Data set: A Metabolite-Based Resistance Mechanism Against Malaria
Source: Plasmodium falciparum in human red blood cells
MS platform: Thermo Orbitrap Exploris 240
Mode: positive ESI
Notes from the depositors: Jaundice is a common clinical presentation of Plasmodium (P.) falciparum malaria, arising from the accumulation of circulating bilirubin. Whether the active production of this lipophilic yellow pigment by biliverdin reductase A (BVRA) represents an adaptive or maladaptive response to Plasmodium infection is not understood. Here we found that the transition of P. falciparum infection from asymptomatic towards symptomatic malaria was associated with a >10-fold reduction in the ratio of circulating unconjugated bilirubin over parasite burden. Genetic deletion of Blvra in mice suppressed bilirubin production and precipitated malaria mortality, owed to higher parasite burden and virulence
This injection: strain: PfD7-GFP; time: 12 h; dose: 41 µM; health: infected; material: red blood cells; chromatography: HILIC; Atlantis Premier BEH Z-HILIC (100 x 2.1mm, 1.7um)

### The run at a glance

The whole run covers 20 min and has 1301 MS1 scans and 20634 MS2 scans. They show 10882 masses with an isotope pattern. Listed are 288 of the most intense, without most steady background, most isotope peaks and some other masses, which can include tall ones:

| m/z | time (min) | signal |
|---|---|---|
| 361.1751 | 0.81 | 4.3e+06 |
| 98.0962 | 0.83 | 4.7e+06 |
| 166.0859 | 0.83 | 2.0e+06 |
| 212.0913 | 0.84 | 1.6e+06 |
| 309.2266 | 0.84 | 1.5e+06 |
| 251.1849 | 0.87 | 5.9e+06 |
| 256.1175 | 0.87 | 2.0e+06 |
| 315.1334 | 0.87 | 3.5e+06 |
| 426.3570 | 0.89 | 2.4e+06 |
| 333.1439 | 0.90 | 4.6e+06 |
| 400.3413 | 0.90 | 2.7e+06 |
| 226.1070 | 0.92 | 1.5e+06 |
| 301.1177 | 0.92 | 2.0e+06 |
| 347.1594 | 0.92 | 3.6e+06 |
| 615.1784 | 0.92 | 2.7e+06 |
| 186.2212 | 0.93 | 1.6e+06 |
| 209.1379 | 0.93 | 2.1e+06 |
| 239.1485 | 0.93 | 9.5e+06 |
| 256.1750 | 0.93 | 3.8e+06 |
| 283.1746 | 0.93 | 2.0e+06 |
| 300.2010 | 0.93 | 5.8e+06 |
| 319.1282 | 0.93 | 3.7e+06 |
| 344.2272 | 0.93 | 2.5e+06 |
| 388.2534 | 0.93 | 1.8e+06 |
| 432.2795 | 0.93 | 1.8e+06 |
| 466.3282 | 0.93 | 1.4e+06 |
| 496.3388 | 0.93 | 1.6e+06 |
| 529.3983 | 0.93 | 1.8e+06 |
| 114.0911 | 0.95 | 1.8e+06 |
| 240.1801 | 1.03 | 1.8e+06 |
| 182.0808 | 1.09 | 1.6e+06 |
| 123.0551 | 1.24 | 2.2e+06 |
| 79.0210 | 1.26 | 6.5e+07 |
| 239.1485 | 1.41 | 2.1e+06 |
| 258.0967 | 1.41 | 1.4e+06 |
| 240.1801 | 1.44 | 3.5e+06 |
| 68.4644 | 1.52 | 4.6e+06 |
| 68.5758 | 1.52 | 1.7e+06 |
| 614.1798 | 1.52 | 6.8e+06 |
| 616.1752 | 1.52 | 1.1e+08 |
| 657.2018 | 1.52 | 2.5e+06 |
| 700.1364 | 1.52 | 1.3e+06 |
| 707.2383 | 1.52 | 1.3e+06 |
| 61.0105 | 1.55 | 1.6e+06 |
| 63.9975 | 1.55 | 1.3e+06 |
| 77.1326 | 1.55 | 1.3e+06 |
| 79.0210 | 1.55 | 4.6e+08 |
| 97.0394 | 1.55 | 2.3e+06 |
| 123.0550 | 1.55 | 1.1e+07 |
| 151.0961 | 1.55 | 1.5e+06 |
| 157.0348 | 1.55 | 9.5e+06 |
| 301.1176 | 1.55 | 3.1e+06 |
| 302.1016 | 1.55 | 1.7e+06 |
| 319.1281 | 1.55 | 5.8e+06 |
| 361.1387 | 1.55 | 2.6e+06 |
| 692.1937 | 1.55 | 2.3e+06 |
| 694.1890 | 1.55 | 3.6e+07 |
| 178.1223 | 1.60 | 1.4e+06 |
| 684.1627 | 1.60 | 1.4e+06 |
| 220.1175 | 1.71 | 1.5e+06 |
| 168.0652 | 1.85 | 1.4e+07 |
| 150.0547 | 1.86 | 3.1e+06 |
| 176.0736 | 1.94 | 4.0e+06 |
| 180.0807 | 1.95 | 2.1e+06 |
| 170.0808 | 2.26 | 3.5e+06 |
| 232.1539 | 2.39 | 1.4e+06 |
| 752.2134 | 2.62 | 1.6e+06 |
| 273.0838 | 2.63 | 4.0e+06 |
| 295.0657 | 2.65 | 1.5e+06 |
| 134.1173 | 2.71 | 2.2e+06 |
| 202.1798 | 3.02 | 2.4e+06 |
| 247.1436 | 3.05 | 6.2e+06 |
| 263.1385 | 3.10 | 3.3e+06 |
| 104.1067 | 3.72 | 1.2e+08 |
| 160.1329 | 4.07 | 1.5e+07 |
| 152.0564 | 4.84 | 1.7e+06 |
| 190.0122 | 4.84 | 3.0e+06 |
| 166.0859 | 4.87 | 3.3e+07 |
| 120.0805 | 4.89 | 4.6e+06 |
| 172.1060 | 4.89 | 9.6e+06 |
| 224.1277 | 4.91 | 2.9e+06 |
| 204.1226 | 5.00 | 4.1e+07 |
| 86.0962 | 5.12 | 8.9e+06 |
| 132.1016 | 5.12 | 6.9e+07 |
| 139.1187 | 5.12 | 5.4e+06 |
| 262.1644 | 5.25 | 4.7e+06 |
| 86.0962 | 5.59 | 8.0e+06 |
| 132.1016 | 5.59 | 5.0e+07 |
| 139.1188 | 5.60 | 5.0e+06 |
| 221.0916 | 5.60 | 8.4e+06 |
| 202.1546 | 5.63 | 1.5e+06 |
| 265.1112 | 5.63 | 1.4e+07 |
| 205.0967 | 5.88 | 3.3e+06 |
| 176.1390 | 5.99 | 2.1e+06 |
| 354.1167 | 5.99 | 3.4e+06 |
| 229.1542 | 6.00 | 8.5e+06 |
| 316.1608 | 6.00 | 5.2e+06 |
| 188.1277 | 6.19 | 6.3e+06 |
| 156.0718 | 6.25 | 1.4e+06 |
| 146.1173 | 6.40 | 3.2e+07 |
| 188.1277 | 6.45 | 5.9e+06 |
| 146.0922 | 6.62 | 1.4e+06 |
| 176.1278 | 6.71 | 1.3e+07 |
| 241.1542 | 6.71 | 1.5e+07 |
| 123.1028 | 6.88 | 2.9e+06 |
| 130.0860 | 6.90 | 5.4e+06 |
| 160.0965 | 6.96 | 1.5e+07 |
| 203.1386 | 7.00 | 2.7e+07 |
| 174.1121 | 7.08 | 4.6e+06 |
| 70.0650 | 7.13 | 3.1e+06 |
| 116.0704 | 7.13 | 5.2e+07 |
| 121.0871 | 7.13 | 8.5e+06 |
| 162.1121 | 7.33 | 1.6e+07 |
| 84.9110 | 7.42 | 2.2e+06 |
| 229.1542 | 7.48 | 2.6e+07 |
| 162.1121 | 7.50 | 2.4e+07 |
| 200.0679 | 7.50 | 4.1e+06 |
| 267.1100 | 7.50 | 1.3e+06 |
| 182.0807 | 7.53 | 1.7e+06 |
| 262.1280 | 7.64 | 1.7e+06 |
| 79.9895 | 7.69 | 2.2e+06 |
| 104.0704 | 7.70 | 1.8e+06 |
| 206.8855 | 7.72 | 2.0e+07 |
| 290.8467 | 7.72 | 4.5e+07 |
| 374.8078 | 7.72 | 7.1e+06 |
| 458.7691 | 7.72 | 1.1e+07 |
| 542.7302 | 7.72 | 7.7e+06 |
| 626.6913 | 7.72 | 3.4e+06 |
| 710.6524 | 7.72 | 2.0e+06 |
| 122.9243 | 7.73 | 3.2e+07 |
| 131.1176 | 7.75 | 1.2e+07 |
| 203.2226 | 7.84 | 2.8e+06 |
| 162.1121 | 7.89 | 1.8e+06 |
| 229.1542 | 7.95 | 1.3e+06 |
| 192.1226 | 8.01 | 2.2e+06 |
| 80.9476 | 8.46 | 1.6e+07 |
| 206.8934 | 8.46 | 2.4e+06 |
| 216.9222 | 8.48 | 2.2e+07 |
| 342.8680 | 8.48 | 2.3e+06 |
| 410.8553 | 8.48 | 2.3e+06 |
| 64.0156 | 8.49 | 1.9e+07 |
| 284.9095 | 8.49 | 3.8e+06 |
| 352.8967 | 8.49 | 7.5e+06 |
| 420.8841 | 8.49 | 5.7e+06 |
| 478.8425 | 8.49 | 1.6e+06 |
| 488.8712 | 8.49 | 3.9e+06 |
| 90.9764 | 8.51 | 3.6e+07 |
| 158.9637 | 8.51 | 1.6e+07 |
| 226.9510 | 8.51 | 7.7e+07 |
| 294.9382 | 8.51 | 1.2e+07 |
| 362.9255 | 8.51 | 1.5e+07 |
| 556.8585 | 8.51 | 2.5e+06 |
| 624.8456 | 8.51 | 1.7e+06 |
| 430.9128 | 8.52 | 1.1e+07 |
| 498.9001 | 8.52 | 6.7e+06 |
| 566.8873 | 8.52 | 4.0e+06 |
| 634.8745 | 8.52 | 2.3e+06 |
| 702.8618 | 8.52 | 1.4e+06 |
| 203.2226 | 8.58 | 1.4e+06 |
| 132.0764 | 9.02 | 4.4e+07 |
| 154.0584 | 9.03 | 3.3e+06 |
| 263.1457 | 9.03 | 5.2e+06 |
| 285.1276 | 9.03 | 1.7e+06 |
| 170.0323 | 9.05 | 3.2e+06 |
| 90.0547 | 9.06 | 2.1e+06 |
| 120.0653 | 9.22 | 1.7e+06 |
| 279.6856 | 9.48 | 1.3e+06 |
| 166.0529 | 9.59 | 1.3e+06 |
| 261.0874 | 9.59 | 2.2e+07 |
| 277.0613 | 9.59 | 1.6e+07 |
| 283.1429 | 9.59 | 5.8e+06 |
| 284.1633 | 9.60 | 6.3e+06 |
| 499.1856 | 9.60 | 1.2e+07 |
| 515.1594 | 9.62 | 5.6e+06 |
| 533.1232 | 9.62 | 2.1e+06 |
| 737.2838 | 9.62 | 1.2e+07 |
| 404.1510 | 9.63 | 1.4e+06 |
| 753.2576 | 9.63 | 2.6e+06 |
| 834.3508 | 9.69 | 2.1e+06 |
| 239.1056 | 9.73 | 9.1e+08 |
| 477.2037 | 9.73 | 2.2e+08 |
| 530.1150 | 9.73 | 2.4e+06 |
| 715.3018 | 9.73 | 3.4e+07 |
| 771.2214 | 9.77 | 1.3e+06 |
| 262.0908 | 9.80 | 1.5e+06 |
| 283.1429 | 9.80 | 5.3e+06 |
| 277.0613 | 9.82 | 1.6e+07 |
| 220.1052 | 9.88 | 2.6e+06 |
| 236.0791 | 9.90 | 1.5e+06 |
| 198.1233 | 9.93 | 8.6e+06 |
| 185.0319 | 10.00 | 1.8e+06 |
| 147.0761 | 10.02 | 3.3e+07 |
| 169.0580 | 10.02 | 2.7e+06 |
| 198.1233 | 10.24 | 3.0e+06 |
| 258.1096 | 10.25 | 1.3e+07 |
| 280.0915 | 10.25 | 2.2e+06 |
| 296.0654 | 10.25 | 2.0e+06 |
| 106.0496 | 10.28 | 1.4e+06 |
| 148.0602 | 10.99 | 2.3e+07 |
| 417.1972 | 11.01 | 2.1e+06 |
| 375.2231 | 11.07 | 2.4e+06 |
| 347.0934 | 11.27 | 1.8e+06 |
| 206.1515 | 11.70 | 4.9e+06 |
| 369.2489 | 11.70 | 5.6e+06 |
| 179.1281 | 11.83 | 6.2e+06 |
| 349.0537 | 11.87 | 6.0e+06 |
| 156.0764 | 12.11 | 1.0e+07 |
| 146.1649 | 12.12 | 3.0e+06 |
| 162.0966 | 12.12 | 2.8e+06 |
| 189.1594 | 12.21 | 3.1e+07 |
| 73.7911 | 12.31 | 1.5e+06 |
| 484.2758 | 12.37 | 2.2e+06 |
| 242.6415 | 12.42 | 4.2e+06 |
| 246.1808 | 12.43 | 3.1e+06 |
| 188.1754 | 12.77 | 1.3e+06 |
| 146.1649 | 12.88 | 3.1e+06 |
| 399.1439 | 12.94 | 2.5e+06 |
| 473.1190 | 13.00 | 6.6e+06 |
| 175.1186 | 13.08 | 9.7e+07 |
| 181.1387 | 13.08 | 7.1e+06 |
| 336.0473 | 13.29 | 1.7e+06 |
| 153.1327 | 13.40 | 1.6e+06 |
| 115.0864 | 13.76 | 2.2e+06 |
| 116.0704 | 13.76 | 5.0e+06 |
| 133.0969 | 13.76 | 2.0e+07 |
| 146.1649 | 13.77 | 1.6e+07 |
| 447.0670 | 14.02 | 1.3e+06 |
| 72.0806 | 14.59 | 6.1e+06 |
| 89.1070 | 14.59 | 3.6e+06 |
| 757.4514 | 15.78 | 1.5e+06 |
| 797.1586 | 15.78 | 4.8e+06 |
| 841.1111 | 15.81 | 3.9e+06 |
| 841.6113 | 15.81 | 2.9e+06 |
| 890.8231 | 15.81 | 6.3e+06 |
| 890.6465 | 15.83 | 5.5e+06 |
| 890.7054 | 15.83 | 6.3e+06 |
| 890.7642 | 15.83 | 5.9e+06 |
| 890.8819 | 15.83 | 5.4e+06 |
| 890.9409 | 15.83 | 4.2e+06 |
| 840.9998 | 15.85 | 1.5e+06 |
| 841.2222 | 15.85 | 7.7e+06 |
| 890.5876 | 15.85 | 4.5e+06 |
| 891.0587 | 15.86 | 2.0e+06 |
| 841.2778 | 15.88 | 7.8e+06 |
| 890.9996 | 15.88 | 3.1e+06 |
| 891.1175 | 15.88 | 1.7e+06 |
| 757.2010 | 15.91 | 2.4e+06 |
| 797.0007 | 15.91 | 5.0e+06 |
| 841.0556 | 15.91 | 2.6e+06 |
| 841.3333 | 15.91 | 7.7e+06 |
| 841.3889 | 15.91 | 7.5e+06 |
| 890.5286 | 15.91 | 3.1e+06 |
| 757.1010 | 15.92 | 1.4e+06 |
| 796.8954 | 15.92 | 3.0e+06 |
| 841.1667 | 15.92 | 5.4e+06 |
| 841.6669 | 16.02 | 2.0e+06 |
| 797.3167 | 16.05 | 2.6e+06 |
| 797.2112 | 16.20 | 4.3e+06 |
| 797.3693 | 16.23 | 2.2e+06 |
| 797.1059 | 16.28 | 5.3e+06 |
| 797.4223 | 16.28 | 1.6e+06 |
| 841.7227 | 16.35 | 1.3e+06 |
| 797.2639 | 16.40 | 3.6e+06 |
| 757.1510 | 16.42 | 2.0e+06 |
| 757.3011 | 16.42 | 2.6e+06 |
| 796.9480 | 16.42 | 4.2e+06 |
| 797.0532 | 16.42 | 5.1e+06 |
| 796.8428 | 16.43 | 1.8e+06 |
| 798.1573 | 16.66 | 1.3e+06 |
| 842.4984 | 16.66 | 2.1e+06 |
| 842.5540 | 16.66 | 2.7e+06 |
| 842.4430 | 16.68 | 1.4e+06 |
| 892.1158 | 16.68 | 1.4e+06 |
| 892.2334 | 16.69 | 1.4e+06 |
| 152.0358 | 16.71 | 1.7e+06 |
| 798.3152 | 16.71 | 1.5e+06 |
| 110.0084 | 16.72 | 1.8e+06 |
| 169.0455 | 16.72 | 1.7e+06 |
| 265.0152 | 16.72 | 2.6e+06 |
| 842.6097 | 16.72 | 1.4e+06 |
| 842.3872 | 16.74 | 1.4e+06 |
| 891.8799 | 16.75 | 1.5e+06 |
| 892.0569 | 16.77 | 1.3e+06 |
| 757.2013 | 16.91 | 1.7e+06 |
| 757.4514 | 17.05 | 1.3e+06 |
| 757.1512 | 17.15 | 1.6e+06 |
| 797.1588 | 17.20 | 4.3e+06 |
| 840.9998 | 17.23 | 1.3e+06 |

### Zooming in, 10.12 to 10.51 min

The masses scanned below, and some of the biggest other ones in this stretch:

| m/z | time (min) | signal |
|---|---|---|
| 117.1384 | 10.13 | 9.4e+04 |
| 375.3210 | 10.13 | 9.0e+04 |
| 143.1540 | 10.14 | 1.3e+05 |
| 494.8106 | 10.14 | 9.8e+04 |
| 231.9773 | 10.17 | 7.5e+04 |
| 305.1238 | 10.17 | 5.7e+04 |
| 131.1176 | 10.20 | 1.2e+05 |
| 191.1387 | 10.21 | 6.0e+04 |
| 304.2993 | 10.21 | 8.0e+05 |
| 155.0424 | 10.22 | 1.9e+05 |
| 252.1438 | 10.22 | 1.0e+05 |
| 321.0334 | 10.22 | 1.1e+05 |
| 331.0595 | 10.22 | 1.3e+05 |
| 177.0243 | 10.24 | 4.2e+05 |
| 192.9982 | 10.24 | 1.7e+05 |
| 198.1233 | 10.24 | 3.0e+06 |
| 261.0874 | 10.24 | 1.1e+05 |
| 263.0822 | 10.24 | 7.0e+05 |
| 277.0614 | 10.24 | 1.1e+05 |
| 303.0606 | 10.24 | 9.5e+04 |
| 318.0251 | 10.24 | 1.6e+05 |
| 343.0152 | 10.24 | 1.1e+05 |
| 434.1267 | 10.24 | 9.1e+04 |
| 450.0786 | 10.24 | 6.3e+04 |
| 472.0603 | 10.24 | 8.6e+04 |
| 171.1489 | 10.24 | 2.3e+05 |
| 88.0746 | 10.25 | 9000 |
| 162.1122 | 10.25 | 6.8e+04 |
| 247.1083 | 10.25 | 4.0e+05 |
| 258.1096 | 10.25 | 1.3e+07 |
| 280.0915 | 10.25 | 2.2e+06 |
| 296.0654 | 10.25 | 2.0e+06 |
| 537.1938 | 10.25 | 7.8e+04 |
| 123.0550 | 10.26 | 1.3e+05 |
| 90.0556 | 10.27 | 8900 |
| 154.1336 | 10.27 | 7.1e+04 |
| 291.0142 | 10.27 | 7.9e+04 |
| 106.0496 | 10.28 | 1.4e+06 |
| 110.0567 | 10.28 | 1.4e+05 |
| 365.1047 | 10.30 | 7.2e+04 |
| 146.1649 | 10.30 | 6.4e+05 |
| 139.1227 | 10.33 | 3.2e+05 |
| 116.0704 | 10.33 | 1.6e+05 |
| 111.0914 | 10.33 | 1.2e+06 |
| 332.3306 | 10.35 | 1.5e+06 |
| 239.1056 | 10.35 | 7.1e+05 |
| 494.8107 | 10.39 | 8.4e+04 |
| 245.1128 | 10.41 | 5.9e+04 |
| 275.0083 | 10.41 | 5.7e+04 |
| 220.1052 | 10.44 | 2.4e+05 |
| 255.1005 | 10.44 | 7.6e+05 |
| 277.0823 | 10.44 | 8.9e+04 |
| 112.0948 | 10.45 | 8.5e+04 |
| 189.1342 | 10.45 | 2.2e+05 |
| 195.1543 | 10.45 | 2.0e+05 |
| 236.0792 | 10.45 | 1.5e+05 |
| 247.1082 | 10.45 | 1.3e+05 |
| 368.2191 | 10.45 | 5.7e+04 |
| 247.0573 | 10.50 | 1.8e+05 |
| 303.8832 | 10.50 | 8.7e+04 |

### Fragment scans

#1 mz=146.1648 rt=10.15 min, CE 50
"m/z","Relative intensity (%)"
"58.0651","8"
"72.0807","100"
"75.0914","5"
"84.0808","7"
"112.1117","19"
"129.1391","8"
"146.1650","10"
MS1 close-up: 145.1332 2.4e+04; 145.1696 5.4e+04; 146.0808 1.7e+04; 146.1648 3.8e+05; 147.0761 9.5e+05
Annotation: C7H19N3, seen as [M+H]+. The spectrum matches spermidine, NCCCCNCCCN (MSI level 2). No standard was run, so an isomer is possible.
Annotated peaks: m/z 146.1650 precursor; m/z 129.1391 C7H17N2+ (loss of NH3); m/z 75.0914 C3H11N2+ (loss of C4H9N); m/z 72.0807 C4H10N+ (piece *CCCCN); m/z 58.0651 C3H8N+ (loss of C4H12N2)

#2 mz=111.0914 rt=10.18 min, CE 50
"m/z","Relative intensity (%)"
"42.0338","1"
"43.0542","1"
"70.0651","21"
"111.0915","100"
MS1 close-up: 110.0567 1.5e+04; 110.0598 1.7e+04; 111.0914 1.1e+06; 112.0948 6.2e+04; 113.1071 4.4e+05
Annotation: The ion is C6H11N2+. Estimated probability 0.99.
Annotated peaks: m/z 111.0915 precursor; m/z 70.0651 C4H8N+ (loss of C2H3N); m/z 43.0542 C3H7+ (loss of C3H4N2); m/z 42.0338 C2H4N+ (loss of C4H7N)

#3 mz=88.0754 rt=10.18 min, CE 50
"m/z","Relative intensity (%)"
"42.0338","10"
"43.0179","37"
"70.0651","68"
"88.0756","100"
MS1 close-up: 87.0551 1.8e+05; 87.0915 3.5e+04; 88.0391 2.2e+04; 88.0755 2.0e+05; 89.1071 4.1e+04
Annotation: The ion is C4H10NO+. Possibly formed in the source. Estimated probability 1.00.
Annotated peaks: m/z 88.0756 precursor; m/z 70.0651 C4H8N+ (loss of H2O); m/z 43.0179 C2H3O+ (loss of C2H7N); m/z 42.0338 C2H4N+ (loss of C2H6O)

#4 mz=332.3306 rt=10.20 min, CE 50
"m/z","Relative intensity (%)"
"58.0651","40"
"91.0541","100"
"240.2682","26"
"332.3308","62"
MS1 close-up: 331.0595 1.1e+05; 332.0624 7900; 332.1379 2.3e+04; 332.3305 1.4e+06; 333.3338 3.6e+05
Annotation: The ion is C23H42N+. Estimated probability 1.00.
Annotated peaks: m/z 332.3308 precursor; m/z 240.2682 C16H34N+ (loss of C7H8); m/z 91.0541 C7H7+; m/z 58.0651 C3H8N+

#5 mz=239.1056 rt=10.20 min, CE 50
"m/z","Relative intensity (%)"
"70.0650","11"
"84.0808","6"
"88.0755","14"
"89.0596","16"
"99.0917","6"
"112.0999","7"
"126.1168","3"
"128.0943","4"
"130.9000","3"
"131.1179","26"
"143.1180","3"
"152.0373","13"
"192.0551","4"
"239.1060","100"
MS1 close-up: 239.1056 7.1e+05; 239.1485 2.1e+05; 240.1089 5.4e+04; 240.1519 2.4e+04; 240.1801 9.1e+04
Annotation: Formula C8H18N2O4S, ion [M+H]+. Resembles 4-(2-Hydroxyethyl)-1-piperazineethanesulfonic acid (O=S(=O)([O-])CCN1CC[NH+](CCO)CC1) but not peak for peak; possibly an isomer.
Annotated peaks: m/z 239.1060 precursor; m/z 152.0373 C4H10NO3S+ (loss of C4H9NO); m/z 143.1180 C7H15N2O+ (loss of CH4O3S); m/z 131.1179 C6H15N2O+ (loss of C2H4O3S); m/z 99.0917 C5H11N2+ (loss of C3H8O4S); m/z 88.0755 C4H10NO+ (loss of C4H9NO3S); m/z 84.0808 C5H10N+ (loss of C3H9NO4S); m/z 70.0650 C4H8N+ (loss of C4H11NO4S)

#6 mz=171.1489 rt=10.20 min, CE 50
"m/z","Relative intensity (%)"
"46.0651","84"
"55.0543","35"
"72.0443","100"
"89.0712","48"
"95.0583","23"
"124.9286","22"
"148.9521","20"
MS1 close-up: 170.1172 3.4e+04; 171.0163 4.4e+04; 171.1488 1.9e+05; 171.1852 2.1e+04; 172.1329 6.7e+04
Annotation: Likely formula C9H18N2O ([M+H]+, ion C9H19N2O+). Estimated probability 0.97.
Annotated peaks: m/z 89.0712 C3H9N2O+ (loss of C6H10); m/z 72.0443 C3H6NO+ (loss of C6H13N); m/z 55.0543 C4H7+ (loss of C5H12N2O); m/z 46.0651 C2H8N+ (loss of C7H11NO)
Candidates for C9H18N2O [M+H]+, with the chance of each: 3-Cyclohexyl-1,1-dimethylurea, CN(C)C(=O)NC1CCCCC1 30%; other 70%

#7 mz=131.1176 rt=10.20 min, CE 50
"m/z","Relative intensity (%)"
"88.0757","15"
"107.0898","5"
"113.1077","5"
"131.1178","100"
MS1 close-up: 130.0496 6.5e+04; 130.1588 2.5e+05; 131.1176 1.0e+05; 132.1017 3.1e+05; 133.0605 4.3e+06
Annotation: The ion is C6H15N2O+. Possibly formed in the source. Estimated probability 0.99.
Annotated peaks: m/z 131.1178 precursor; m/z 113.1077 C6H13N2+ (loss of H2O); m/z 88.0757 C4H10NO+ (loss of C2H5N)

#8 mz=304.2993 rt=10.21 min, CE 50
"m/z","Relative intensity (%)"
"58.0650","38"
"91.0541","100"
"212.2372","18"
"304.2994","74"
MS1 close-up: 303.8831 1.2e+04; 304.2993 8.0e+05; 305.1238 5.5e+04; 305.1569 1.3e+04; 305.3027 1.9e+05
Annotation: Benzododecinium, CCCCCCCCCCCC[N+](C)(C)Cc1ccccc1 or a close isomer (C21H38N, [M]+). Estimated probability 0.97.
Annotated peaks: m/z 304.2994 precursor; m/z 212.2372 C14H30N+ (loss of C7H8); m/z 91.0541 C7H7+; m/z 58.0650 C3H8N+

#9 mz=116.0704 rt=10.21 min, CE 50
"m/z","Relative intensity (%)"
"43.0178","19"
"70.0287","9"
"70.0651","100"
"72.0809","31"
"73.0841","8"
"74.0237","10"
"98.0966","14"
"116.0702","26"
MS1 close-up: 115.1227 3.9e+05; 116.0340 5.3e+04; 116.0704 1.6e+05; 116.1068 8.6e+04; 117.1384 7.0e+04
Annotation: C5H9NO2, seen as [M+H]+; assigned to Proline, O=C(O)C1CCCN1. Estimated probability 0.92.
Annotated peaks: m/z 116.0702 precursor; m/z 74.0237 C2H4NO2+ (loss of C3H6); m/z 72.0809 C4H10N+ (loss of CO2); m/z 70.0651 C4H8N+ pyrrolinium (proline/pyrrolidine immonium); m/z 70.0287 C3H4NO+ (loss of C2H6O); m/z 43.0178 C2H3O+ (loss of C3H7NO)
Candidates for C5H9NO2 [M+H]+, with the chance of each: Proline, O=C(O)C1CCCN1 92%; other 8%

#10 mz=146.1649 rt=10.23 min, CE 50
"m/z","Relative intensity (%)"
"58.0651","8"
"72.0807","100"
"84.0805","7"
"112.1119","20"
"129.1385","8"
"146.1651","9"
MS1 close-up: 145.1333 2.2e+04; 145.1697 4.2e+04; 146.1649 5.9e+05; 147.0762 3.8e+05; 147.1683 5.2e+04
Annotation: [M+H]+ of spermidine (C7H19N3); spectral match. C(N)CCCNCCCN.
Annotated peaks: m/z 146.1651 precursor; m/z 129.1385 C7H17N2+ (loss of NH3); m/z 72.0807 C4H10N+ (piece *CCCCN); m/z 58.0651 C3H8N+ (loss of C4H12N2)

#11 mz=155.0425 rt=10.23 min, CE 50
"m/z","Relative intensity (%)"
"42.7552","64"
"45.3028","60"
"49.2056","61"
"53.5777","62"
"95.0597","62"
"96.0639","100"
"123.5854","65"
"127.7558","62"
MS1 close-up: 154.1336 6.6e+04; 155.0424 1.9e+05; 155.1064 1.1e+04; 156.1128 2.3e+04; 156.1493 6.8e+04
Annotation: The ion is C4H8N2NaO3+. This ion alone may not settle the call. Much of the strong signal is not assigned to this ion.

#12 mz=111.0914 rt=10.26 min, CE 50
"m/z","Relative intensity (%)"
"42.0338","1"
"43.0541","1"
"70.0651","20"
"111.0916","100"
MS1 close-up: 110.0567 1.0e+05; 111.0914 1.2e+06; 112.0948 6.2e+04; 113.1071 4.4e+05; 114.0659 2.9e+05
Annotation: The ion is C6H11N2+. Estimated probability 0.99.
Annotated peaks: m/z 111.0916 precursor; m/z 70.0651 C4H8N+ (loss of C2H3N); m/z 43.0541 C3H7+ (loss of C3H4N2); m/z 42.0338 C2H4N+ (loss of C4H7N)

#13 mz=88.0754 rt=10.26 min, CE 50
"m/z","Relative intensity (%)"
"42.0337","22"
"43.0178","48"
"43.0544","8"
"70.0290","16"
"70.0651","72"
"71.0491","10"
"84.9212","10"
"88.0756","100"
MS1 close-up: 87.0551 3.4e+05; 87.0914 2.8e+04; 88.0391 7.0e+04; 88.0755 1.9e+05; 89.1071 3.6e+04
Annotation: The ion is C4H10NO+. Possibly formed in the source. Estimated probability 1.00.
Annotated peaks: m/z 88.0756 precursor; m/z 71.0491 C4H7O+ (loss of NH3); m/z 70.0651 C4H8N+ (loss of H2O); m/z 43.0544 C3H7+ (loss of CH3NO); m/z 43.0178 C2H3O+ (loss of C2H7N); m/z 42.0337 C2H4N+ (loss of C2H6O)

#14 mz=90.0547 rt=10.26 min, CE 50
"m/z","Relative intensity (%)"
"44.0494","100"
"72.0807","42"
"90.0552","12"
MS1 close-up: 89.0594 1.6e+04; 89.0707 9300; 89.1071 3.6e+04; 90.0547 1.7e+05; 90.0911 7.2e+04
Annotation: Likely formula C3H7NO2 ([M+H]+, ion C3H8NO2+). Estimated probability 0.98. Class: Carboxylic acids and derivatives.
Annotated peaks: m/z 90.0552 precursor; m/z 44.0494 C2H6N+ (loss of CH2O2)
Candidates for C3H7NO2 [M+H]+, with the chance of each: Alanine, CC(N)C(=O)O 25%; Sarcosine, CNCC(=O)O 13%; other 62%

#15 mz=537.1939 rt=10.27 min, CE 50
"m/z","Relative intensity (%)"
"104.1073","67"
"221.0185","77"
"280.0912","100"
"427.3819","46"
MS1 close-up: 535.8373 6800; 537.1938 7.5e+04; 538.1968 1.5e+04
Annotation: The ion is C16H40N2NaO12P2+. Estimated probability 0.97.
Annotated peaks: m/z 280.0912 C8H20NNaO6P+; m/z 104.1073 C5H14NO+

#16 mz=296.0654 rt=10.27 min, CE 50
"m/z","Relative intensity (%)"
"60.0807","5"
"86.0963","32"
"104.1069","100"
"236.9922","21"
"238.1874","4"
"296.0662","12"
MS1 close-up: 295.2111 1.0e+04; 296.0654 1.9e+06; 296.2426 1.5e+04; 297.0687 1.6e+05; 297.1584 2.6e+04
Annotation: C8H20NO6P, seen as [M+K]+; assigned to Glycero-3-phosphocholine, C[N+](C)(C)CCOP(=O)([O-])OCC(O)CO. Estimated probability 0.95.
Annotated peaks: m/z 296.0662 precursor; m/z 236.9922 C5H11KO6P+ (piece *CCOP(=O)([O-])OCC(O)CO); m/z 104.1069 C5H14NO+ choline; m/z 86.0963 C5H12N+; m/z 60.0807 C3H10N+ protonated trimethylamine
Candidates for C8H20NO6P [M+K]+, with the chance of each: Glycero-3-phosphocholine, C[N+](C)(C)CCOP(=O)([O-])OCC(O)CO 95%; other 5%

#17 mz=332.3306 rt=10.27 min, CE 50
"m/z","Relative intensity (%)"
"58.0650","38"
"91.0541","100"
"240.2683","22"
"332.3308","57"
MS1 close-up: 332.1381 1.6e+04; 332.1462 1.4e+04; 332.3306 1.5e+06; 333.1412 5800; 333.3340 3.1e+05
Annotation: The ion is C23H42N+. Estimated probability 1.00.
Annotated peaks: m/z 332.3308 precursor; m/z 240.2683 C16H34N+ (loss of C7H8); m/z 91.0541 C7H7+; m/z 58.0650 C3H8N+

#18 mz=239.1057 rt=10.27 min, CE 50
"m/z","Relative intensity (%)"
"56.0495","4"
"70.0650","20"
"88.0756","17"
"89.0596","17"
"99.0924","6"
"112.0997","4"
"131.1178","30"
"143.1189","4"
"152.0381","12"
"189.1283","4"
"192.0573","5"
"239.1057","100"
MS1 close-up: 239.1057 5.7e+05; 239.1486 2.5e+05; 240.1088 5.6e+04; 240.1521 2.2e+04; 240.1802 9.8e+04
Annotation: C8H18N2O4S, [M+H]+: 4-(2-Hydroxyethyl)-1-piperazineethanesulfonic acid or an isomer (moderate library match). O=S(=O)([O-])CCN1CC[NH+](CCO)CC1.
Annotated peaks: m/z 239.1057 precursor; m/z 152.0381 C4H10NO3S+ (loss of C4H9NO); m/z 131.1178 C6H15N2O+ (loss of C2H4O3S); m/z 99.0924 C5H11N2+ (loss of C3H8O4S); m/z 88.0756 C4H10NO+ (loss of C4H9NO3S); m/z 70.0650 C4H8N+ (loss of C4H11NO4S)

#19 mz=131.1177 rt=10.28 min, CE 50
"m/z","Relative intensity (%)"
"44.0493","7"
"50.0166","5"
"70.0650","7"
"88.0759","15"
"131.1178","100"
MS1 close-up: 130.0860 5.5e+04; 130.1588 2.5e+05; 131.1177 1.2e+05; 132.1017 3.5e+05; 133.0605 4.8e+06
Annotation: The ion is C6H15N2O+. Possibly formed in the source. Estimated probability 1.00.
Annotated peaks: m/z 131.1178 precursor; m/z 88.0759 C4H10NO+ (loss of C2H5N); m/z 70.0650 C4H8N+ (loss of C2H7NO); m/z 44.0493 C2H6N+ (loss of C4H9NO)

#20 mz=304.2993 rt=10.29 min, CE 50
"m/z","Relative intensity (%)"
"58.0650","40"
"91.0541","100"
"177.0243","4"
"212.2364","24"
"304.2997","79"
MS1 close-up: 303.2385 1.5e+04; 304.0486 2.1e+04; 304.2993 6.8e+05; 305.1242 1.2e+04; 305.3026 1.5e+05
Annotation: Benzododecinium, CCCCCCCCCCCC[N+](C)(C)Cc1ccccc1 or a close isomer (C21H38N, [M]+). Estimated probability 0.97.
Annotated peaks: m/z 304.2997 precursor; m/z 212.2364 C14H30N+ (loss of C7H8); m/z 91.0541 C7H7+; m/z 58.0650 C3H8N+

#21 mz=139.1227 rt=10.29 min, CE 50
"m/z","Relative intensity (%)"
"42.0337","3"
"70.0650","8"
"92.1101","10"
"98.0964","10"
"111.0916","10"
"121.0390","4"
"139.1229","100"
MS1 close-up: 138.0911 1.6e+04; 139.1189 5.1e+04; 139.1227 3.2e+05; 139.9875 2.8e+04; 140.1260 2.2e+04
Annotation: The ion is C8H15N2+. Estimated probability 0.99.
Annotated peaks: m/z 139.1229 precursor; m/z 111.0916 C6H11N2+ (loss of C2H4); m/z 98.0964 C6H12N+ (loss of C2H3N); m/z 70.0650 C4H8N+ (loss of C4H7N); m/z 42.0337 C2H4N+ (loss of C6H11N)

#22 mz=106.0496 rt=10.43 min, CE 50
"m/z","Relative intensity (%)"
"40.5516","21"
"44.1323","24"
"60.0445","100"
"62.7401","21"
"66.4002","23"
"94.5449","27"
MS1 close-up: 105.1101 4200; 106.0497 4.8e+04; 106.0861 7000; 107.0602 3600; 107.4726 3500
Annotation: The ion is C3H8NO3+. A better scan would help confirm this. Much of the strong signal is not assigned to this ion.

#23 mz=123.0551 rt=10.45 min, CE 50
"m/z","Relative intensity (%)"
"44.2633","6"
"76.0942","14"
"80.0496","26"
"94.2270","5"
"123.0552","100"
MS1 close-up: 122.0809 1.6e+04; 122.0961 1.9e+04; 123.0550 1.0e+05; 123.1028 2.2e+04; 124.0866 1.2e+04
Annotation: Likely formula C6H6N2O ([M+H]+, ion C6H7N2O+). A better scan would help confirm this. Estimated probability 0.79.
Annotated peaks: m/z 123.0552 precursor; m/z 80.0496 C5H6N+ (loss of HNCO)
Candidates for C6H6N2O [M+H]+, with the chance of each: Nicotinamide, NC(=O)c1cccnc1 39%; 4H-pyrrolo[1,2-e][1,2,5]oxadiazine, C1=NOc2cccn2C1 15%; Isonicotinamide, NC(=O)c1ccncc1 9%; other 37%

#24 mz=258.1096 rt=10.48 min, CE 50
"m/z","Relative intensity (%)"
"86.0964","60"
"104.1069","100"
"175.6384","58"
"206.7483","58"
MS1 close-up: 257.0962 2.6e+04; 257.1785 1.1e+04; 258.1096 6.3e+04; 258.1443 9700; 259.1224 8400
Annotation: This mass peaks at the same time as that of scan 16, and together they fit one molecule, C8H20NO6P, as [M+K]+ there and [M+H]+ here. So this ion is probably C8H21NO6P+.
Annotated peaks: m/z 104.1069 C5H14NO+ (loss of C3H7O5P); m/z 86.0964 C5H12N+ (loss of C3H9O6P)

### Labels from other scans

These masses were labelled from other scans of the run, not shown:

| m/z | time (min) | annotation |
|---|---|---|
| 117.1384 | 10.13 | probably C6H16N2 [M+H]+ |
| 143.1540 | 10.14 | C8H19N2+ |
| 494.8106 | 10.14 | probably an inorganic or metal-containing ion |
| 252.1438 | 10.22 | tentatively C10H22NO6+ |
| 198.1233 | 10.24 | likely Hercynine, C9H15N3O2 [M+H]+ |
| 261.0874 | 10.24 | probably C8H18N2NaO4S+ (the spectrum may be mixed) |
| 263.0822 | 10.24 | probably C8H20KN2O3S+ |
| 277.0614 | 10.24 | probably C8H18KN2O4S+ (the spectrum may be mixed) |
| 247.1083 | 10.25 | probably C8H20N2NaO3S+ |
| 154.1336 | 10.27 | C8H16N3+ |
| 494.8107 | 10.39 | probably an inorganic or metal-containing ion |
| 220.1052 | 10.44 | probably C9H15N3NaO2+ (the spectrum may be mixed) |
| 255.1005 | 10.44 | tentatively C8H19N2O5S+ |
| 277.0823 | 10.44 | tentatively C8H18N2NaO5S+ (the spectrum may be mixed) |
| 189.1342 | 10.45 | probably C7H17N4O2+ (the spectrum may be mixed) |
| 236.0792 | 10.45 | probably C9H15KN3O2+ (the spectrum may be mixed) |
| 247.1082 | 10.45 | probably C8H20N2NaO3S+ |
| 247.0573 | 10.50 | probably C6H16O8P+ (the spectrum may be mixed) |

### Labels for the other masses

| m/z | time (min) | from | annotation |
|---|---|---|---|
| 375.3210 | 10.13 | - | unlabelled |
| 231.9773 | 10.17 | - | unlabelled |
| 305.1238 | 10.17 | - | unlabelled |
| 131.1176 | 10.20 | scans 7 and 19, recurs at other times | C6H15N2O+ (perhaps background, or a peak's tail) |
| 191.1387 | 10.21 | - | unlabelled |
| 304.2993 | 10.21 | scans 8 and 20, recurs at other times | Benzododecinium or an isomer, C21H38N [M]+, usually a lab contaminant (perhaps background, or a peak's tail) |
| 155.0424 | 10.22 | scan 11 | probably C4H8N2NaO3+ (the spectrum may be mixed) |
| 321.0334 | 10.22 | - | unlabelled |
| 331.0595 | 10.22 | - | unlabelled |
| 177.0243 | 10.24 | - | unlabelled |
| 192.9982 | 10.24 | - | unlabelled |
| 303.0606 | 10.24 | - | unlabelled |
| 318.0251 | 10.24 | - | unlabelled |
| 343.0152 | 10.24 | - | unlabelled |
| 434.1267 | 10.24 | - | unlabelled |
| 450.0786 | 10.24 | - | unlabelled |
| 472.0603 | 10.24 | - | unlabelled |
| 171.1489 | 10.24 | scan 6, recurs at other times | probably C9H18N2O [M+H]+ (perhaps background, or a peak's tail) |
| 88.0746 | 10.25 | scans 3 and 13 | C4H10NO+ |
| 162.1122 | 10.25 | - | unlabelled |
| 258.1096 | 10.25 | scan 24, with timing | probably [M+H]+ of the molecule that gives 296.0654 (Glycero-3-phosphocholine) |
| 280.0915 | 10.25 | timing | probably [M+Na]+ of the molecule that gives 296.0654 (Glycero-3-phosphocholine) |
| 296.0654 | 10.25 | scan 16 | Glycero-3-phosphocholine, C8H20NO6P [M+K]+ |
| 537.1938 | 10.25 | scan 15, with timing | probably [2M+Na]+ of the molecule that gives 296.0654 (Glycero-3-phosphocholine) |
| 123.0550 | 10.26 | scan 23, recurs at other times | probably C6H6N2O [M+H]+ (perhaps background, or a peak's tail) |
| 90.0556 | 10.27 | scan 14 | probably C3H7NO2 [M+H]+ |
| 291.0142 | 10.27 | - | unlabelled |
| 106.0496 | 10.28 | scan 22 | probably C3H8NO3+ (the spectrum may be mixed) |
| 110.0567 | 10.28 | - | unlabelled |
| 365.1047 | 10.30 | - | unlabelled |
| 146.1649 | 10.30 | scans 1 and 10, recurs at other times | putatively spermidine, C7H19N3 [M+H]+ (perhaps background, or a peak's tail) |
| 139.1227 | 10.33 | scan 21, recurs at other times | C8H15N2+ (perhaps background, or a peak's tail) |
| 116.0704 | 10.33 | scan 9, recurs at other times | Proline, C5H9NO2 [M+H]+ (perhaps background, or a peak's tail) |
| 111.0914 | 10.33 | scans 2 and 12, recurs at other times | C6H11N2+ (perhaps background, or a peak's tail) |
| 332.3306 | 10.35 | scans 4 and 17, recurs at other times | C23H42N+ (perhaps background, or a peak's tail) |
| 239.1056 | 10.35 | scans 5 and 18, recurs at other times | tentatively 4-(2-Hydroxyethyl)-1-piperazineethanesulfonic acid or an isomer, C8H18N2O4S [M+H]+, usually a lab contaminant (perhaps background, or a peak's tail) |
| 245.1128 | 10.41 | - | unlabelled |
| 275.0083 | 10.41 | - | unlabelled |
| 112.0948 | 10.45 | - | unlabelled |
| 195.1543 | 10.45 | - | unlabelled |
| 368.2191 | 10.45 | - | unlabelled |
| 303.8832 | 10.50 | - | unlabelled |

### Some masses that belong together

- At 10.25 min, 4 masses probably come from one molecule, Glycero-3-phosphocholine (C8H20NO6P): 296.0654 [M+K]+, 258.1096 [M+H]+, 280.0915 [M+Na]+ and 537.1938 [2M+Na]+.